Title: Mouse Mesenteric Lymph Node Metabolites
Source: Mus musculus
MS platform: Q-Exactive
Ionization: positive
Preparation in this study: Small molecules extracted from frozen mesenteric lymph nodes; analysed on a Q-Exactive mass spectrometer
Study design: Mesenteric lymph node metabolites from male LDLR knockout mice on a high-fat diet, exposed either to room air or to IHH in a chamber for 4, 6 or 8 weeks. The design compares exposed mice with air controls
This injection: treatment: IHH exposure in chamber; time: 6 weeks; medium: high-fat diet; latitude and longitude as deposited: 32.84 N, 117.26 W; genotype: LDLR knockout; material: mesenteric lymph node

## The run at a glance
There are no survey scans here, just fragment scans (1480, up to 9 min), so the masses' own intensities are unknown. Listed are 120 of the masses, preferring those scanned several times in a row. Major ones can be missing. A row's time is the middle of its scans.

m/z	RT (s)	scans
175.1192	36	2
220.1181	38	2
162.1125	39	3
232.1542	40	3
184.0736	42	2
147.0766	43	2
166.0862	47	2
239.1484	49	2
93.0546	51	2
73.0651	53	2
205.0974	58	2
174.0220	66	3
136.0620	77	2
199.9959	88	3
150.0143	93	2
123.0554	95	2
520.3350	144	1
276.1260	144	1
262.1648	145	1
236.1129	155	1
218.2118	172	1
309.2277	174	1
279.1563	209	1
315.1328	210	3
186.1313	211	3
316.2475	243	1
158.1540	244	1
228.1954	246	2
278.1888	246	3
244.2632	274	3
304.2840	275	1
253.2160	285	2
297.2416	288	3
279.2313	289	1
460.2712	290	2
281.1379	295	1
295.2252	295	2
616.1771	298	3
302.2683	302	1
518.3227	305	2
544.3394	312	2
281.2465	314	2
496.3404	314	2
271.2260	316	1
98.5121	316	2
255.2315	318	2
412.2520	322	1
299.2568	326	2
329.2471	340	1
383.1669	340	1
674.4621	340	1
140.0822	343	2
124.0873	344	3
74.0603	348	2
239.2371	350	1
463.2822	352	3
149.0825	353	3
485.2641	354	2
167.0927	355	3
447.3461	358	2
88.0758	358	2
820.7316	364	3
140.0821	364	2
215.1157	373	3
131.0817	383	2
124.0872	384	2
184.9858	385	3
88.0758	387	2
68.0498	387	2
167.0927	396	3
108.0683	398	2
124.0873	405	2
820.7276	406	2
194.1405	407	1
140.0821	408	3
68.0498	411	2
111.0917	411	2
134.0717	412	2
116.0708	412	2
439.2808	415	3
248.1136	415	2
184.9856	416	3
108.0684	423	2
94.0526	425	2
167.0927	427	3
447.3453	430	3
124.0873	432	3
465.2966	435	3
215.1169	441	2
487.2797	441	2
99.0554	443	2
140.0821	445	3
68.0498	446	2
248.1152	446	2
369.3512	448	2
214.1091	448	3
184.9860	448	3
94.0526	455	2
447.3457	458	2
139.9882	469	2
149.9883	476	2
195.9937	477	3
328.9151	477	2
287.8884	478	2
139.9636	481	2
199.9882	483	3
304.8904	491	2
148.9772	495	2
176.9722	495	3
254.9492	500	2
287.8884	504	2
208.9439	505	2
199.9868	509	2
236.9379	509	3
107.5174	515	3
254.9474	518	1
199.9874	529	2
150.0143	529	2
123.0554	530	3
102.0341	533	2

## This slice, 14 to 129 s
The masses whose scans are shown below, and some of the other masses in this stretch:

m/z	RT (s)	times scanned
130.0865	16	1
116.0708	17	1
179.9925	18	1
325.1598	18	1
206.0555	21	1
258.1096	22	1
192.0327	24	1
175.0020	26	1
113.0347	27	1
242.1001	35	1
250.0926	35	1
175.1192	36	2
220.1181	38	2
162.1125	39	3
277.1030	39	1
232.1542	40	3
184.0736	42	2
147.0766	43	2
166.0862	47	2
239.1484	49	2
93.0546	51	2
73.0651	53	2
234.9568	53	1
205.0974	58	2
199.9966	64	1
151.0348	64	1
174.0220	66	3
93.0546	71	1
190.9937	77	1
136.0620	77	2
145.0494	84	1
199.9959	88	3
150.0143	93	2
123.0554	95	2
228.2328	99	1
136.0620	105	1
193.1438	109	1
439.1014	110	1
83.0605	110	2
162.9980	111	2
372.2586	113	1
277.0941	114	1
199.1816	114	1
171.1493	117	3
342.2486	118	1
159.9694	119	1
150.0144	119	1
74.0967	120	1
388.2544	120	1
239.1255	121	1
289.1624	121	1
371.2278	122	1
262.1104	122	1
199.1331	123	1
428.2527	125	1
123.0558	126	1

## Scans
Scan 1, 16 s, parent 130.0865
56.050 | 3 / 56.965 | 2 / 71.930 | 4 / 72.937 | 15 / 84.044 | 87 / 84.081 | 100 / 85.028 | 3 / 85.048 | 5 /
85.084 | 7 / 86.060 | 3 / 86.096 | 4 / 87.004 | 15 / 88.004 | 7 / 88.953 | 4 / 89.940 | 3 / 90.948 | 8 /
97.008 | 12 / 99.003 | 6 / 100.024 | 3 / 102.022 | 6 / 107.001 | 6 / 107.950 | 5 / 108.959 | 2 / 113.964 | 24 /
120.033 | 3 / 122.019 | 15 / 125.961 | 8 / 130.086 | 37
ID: Likely formula C6H11NO2 ([M+H]+, ion C6H12NO2+). Confidence 0.92.
Ranked candidates for C6H11NO2 [M+H]+:
0.33 Pipecolic acid, O=C(O)C1CCCCN1
0.04 N-Methyl-L-proline, CN1CCCC1C(=O)O
0.04 4-Methyl-2-pyroolidine carboxylic acid, CC1CNC(C(=O)O)C1
0.59 none of these
Peak assignments:
130.086 = C6H12NO2+ precursor
84.081 = C5H10N+ (loss of CH2O2)
84.044 = C4H6NO+ (loss of C2H6O)

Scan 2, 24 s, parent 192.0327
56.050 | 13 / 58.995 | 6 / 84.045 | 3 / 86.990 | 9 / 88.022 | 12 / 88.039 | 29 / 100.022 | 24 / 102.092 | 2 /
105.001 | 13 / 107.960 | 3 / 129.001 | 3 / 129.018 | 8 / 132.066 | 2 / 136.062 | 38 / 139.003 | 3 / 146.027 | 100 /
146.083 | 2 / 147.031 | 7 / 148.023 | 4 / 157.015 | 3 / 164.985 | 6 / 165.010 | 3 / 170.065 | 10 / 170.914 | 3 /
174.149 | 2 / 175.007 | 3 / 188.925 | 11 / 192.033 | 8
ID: Likely formula C6H9NO4S ([M+H]+, ion C6H10NO4S+). Confidence 0.95. Class: Carboxylic acids and derivatives.
Ranked candidates for C6H9NO4S [M+H]+:
0.26 2-methyl-1,3-thiazolidine-2,4-dicarboxylic acid, CC1(C(=O)O)NC(C(=O)O)CS1
0.12 thiomorpholine-3,5-dicarboxylic acid, O=C(O)C1CSCC(C(=O)O)N1
0.10 2-(carboxymethyl)-1,3-thiazolidine-4-carboxylic acid, O=C(O)CC1NC(C(=O)O)CS1
0.07 thiomorpholine-2,5-dicarboxylic acid, O=C(O)C1CSC(C(=O)O)CN1
0.45 none of these
Peak assignments:
192.033 = C6H10NO4S+ precursor
146.027 = C5H8NO2S+ (loss of CH2O2)
129.018 = C5H5O4+ (loss of CH5NS)
105.001 = C3H5O2S+ (loss of C3H5NO2)
100.022 = C4H6NS+ (loss of C2H4O4)
88.039 = C3H6NO2+
88.022 = C3H6NS+
86.990 = C3H3OS+
58.995 = C2H3S+
56.050 = C3H6N+

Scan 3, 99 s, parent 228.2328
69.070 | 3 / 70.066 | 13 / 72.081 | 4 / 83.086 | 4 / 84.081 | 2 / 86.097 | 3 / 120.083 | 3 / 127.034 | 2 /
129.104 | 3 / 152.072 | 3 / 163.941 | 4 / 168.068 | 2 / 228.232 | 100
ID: The ion is C14H30NO+. Confidence 0.94.
Peak assignments:
228.232 = C14H30NO+ precursor
86.097 = C5H12N+
84.081 = C5H10N+
83.086 = C6H11+
72.081 = C4H10N+
70.066 = C4H8N+
69.070 = C5H9+

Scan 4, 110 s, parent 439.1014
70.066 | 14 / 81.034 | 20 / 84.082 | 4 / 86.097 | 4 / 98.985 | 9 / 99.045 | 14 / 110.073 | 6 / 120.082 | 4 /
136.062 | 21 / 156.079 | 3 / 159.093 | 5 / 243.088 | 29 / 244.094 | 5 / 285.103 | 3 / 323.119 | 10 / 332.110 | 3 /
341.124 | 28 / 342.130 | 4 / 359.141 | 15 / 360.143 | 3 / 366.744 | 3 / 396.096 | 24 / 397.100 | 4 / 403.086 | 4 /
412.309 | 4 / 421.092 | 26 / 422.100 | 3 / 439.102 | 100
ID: The ion is C17H20N4O8P+. Confidence 0.99. Class: Pteridines and derivatives.
Peak assignments:
439.102 = C17H20N4O8P+ precursor
422.100 = C17H19N4O7P+•
421.092 = C17H18N4O7P+ (loss of H2O)
396.096 = C16H19N3O7P+ (loss of HNCO)
341.124 = C17H17N4O4+ (loss of H3PO4)
120.082 = C8H10N+
99.045 = C5H7O2+
86.097 = C5H12N+
84.082 = C5H10N+
81.034 = C5H5O+
70.066 = C4H8N+

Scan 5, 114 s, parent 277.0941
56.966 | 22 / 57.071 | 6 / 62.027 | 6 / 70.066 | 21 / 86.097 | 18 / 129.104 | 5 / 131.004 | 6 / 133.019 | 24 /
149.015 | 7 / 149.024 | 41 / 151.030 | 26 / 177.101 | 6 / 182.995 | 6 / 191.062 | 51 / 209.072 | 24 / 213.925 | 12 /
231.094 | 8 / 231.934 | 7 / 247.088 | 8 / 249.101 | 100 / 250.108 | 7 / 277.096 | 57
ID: Likely calcium adduct ion: CaC10H21O6+. Confidence 0.57.

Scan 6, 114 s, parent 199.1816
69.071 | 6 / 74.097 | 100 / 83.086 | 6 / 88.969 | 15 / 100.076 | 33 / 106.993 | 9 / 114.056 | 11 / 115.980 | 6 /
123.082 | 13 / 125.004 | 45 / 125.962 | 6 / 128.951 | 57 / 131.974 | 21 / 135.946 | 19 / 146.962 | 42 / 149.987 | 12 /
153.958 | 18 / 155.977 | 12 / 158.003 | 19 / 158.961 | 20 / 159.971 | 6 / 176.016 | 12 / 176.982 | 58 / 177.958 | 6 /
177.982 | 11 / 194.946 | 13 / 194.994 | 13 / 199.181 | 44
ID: Likely formula C11H22N2O ([M+H]+, ion C11H23N2O+). Some main peaks are unassigned, so the spectrum may be mixed.

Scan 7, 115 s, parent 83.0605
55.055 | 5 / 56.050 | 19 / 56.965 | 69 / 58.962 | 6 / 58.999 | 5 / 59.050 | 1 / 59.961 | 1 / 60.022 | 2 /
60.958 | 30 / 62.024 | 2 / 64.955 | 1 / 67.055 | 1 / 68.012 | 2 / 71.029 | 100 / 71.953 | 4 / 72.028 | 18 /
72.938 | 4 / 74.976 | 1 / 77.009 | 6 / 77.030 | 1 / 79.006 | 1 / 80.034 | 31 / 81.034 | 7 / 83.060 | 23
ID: Tentative composition C4H7N2+. This spectrum alone may not be enough to confirm it. Some main peaks are unassigned, so the spectrum may be mixed.

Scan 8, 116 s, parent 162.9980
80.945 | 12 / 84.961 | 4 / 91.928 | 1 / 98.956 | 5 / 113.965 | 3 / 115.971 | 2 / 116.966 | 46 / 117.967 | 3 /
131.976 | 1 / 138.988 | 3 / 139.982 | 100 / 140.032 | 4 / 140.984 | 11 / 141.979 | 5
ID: Likely inorganic or metal-containing ion. Confidence 0.80.

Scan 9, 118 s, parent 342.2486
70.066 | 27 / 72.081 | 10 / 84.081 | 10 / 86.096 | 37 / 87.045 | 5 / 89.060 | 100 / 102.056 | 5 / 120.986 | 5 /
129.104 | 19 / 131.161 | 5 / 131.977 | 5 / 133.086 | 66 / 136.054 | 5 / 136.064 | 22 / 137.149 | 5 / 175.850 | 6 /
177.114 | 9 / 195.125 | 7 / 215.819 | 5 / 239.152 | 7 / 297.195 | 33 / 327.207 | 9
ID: Tentative composition C15H36NO7+. Confidence 0.79.
Peak assignments:
133.086 = C6H13O3+
89.060 = C4H9O2+
87.045 = C4H7O2+

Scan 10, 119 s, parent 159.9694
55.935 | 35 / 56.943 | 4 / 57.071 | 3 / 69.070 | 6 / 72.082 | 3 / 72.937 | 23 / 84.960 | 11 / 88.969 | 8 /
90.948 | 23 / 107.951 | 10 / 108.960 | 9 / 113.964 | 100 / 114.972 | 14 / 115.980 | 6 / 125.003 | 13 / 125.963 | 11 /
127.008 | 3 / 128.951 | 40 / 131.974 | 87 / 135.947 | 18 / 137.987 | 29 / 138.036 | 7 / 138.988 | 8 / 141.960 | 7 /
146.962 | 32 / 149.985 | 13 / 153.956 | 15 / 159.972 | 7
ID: Likely inorganic or metal-containing ion. Confidence 0.80.

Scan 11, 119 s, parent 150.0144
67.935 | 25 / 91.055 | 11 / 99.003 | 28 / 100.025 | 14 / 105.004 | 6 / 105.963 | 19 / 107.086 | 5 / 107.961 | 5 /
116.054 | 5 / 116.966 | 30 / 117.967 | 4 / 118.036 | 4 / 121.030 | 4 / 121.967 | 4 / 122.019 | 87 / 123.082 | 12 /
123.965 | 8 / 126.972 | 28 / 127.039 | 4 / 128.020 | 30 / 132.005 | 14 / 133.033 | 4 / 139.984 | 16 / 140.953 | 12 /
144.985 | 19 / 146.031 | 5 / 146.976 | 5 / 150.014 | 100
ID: Mass differences fit CO to 122.019.

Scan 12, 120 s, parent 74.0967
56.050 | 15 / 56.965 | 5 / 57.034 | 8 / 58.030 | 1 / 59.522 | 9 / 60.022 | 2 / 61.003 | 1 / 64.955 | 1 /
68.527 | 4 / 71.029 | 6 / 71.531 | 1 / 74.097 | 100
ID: Tentative composition C4H12N+.

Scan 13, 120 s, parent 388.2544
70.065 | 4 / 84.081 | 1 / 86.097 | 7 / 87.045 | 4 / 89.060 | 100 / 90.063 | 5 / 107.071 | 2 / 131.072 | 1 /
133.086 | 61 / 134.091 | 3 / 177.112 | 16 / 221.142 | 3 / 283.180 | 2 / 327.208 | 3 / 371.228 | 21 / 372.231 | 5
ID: [M+NH4]+ of C16H34O9, probably Octaethylene glycol, OCCOCCOCCOCCOCCOCCOCCOCCO. Confidence 0.90. Class: Organooxygen compounds.
Ranked candidates for C16H34O9 [M+NH4]+:
0.90 Octaethylene glycol, OCCOCCOCCOCCOCCOCCOCCOCCO
0.10 none of these
Peak assignments:
371.228 = C16H35O9+ (loss of NH3)
177.112 = C8H17O4+
133.086 = C6H13O3+
89.060 = C4H9O2+
87.045 = C4H7O2+

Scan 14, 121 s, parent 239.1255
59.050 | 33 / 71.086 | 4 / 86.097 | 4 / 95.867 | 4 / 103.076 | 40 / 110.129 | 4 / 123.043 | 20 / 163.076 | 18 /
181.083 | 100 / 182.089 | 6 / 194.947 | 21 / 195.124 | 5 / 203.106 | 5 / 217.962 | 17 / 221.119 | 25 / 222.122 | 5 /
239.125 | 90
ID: Likely formula C11H20O4 ([M+Na]+, ion C11H20NaO4+). This scan alone may not settle the call. Confidence 0.83.
Peak assignments:
239.125 = C11H20NaO4+ precursor
181.083 = C8H14NaO3+ (loss of C3H6O)
123.043 = C7H7O2+
103.076 = C5H11O2+
59.050 = C3H7O+

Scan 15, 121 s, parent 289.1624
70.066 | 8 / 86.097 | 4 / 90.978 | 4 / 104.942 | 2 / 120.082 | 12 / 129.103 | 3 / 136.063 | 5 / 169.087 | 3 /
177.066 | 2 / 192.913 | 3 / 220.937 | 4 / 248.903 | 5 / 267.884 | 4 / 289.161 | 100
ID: Fragments with one fitting formula: 129.103 C6H13N2O+, 86.097 C5H12N+, 70.066 C4H8N+. Possible markers: 86.097 (leucine or isoleucine immonium), 70.066 (proline immonium).

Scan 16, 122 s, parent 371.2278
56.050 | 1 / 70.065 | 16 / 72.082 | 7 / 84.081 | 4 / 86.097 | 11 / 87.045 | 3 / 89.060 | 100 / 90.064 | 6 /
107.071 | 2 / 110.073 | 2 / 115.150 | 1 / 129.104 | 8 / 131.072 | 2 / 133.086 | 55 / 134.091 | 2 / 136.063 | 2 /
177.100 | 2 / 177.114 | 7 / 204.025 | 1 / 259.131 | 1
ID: Comes out with scan 13, and the two masses fit one molecule, C16H34O9, as [M+NH4]+ there and [M+H]+ here. Going by this scan only: Fragments with one fitting formula: 89.060 C4H9O2+, 86.097 C5H12N+, 72.082 C4H10N+, 70.065 C4H8N+. Possible markers: 89.060 (polyethylene glycol unit), 70.065 (proline immonium).

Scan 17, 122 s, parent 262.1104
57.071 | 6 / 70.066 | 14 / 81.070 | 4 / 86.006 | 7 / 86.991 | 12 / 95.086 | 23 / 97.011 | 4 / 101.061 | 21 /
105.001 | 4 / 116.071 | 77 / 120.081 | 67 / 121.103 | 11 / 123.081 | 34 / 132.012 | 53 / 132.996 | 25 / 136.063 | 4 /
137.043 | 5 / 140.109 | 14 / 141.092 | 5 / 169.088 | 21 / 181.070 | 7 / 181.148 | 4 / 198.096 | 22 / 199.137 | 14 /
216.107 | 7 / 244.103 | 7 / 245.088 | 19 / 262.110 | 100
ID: Likely formula C11H19NO4S ([M+H]+, ion C11H20NO4S+). Confidence 0.90. Class: Carboxylic acids and derivatives.
Ranked candidates for C11H19NO4S [M+H]+:
0.15 O=C(O)CCCCCCC1NC(C(=O)O)CS1 (in silico)
0.85 none of these
Peak assignments:
262.110 = C11H20NO4S+ precursor
216.107 = C10H18NO2S+ (loss of CH2O2)
198.096 = C10H16NOS+ (loss of CH2O2 + H2O)
141.092 = C8H13O2+
132.996 = C4H5O3S+
132.012 = C4H6NO2S+
123.081 = C8H11O+
120.081 = C8H10N+
116.071 = C5H10NO2+
105.001 = C3H5O2S+
101.061 = C5H9O2+
97.011 = C5H5S+
95.086 = C7H11+
86.991 = C3H3OS+
86.006 = C3H4NS+
81.070 = C6H9+
70.066 = C4H8N+
57.071 = C4H9+

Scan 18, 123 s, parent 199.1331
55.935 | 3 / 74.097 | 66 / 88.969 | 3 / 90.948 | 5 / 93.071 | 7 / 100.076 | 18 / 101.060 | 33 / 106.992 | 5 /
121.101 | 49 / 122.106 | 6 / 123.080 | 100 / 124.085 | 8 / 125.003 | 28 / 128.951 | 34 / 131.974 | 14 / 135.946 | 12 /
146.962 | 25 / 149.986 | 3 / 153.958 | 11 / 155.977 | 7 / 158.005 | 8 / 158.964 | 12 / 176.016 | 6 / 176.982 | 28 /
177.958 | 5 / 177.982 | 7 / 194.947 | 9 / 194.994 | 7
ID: Likely formula C11H18O3 ([M+H]+, ion C11H19O3+). Some main peaks are unassigned, so the spectrum may be mixed.

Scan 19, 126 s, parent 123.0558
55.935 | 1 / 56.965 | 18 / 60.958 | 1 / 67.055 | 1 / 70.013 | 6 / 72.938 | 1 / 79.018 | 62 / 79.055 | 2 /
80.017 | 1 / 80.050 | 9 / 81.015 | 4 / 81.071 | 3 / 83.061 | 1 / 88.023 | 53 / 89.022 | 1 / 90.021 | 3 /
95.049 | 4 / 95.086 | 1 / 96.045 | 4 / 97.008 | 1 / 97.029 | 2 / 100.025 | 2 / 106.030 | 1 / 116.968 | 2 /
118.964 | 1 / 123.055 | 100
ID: Likely formula C6H6N2O ([M+H]+, ion C6H7N2O+).

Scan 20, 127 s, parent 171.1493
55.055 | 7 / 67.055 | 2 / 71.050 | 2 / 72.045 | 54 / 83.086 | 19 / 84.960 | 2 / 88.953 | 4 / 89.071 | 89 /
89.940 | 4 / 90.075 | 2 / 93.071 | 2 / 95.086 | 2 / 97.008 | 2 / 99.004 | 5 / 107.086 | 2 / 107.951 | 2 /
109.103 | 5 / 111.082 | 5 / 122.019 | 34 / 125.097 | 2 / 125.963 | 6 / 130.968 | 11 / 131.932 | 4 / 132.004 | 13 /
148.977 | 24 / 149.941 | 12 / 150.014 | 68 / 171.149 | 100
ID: [M+H]+ of C9H18N2O; best candidate, uncertain: 3-Cyclohexyl-1,1-dimethylurea, CN(C)C(=O)NC1CCCCC1. Confidence 0.61.
Ranked candidates for C9H18N2O [M+H]+:
0.61 3-Cyclohexyl-1,1-dimethylurea, CN(C)C(=O)NC1CCCCC1
0.39 none of these
Peak assignments:
171.149 = C9H19N2O+ precursor
89.071 = C3H9N2O+ (loss of C6H10)
83.086 = C6H11+ (loss of C3H8N2O)
72.045 = C3H6NO+ (loss of C6H13N)
55.055 = C4H7+

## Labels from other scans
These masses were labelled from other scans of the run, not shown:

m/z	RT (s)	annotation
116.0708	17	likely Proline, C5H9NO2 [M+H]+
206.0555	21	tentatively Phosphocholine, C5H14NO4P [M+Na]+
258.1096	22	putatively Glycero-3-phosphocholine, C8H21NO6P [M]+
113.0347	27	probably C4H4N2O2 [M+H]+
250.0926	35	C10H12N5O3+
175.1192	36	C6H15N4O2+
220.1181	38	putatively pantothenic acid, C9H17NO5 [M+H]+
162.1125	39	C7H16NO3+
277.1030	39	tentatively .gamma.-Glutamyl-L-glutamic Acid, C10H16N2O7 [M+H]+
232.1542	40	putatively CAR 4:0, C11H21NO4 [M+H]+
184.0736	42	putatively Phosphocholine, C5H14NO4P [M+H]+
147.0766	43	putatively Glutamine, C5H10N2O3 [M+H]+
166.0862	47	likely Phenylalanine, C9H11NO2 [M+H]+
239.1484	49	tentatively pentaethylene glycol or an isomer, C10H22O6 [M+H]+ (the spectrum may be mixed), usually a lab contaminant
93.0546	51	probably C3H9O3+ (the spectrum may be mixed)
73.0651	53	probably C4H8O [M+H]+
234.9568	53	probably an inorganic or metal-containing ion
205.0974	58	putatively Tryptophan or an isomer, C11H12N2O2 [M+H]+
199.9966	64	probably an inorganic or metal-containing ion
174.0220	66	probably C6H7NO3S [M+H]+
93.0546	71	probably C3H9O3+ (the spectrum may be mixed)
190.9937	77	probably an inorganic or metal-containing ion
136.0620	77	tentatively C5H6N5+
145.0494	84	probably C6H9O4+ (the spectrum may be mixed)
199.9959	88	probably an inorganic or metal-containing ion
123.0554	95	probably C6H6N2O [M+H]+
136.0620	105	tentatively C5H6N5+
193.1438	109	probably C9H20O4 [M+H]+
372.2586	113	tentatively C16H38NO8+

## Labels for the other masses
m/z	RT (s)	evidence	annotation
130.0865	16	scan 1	probably C6H11NO2 [M+H]+
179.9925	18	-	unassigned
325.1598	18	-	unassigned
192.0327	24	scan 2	probably C6H9NO4S [M+H]+
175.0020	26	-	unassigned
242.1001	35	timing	probably [M+Na]+ of the molecule that gives 220.1181 (putatively pantothenic acid)
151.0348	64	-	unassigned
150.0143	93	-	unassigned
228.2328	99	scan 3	C14H30NO+
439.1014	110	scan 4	C17H20N4O8P+
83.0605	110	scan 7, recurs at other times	tentatively C4H7N2+ (the spectrum may be mixed) (perhaps background, or a peak's tail)
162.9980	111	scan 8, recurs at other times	probably an inorganic or metal-containing ion (perhaps background, or a peak's tail)
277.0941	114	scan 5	probably a calcium adduct ion
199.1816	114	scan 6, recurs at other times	probably C11H22N2O [M+H]+ (the spectrum may be mixed) (perhaps background, or a peak's tail)
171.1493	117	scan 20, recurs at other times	tentatively 3-Cyclohexyl-1,1-dimethylurea, C9H18N2O [M+H]+ (perhaps background, or a peak's tail)
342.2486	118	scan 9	tentatively C15H36NO7+
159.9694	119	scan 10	probably an inorganic or metal-containing ion
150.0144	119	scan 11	unassigned
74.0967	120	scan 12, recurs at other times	tentatively C4H12N+ (perhaps background, or a peak's tail)
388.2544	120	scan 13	likely Octaethylene glycol, C16H34O9 [M+NH4]+, usually a lab contaminant
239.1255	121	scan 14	probably C11H20O4 [M+Na]+
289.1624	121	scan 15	unassigned
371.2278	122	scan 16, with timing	probably [M+H]+ of the molecule that gives 388.2544 (likely Octaethylene glycol), usually a lab contaminant
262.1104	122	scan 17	probably C11H19NO4S [M+H]+
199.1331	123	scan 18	probably C11H18O3 [M+H]+ (the spectrum may be mixed)
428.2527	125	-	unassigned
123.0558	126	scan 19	probably C6H6N2O [M+H]+

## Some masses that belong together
- At 38 s, 2 masses probably come from one molecule, putatively pantothenic acid (C9H17NO5): 220.1181 [M+H]+ and 242.1001 [M+Na]+.
- At 120 s, 2 masses probably come from one molecule, likely Octaethylene glycol (C16H34O9), usually a lab contaminant: 388.2544 [M+NH4]+ and 371.2278 [M+H]+.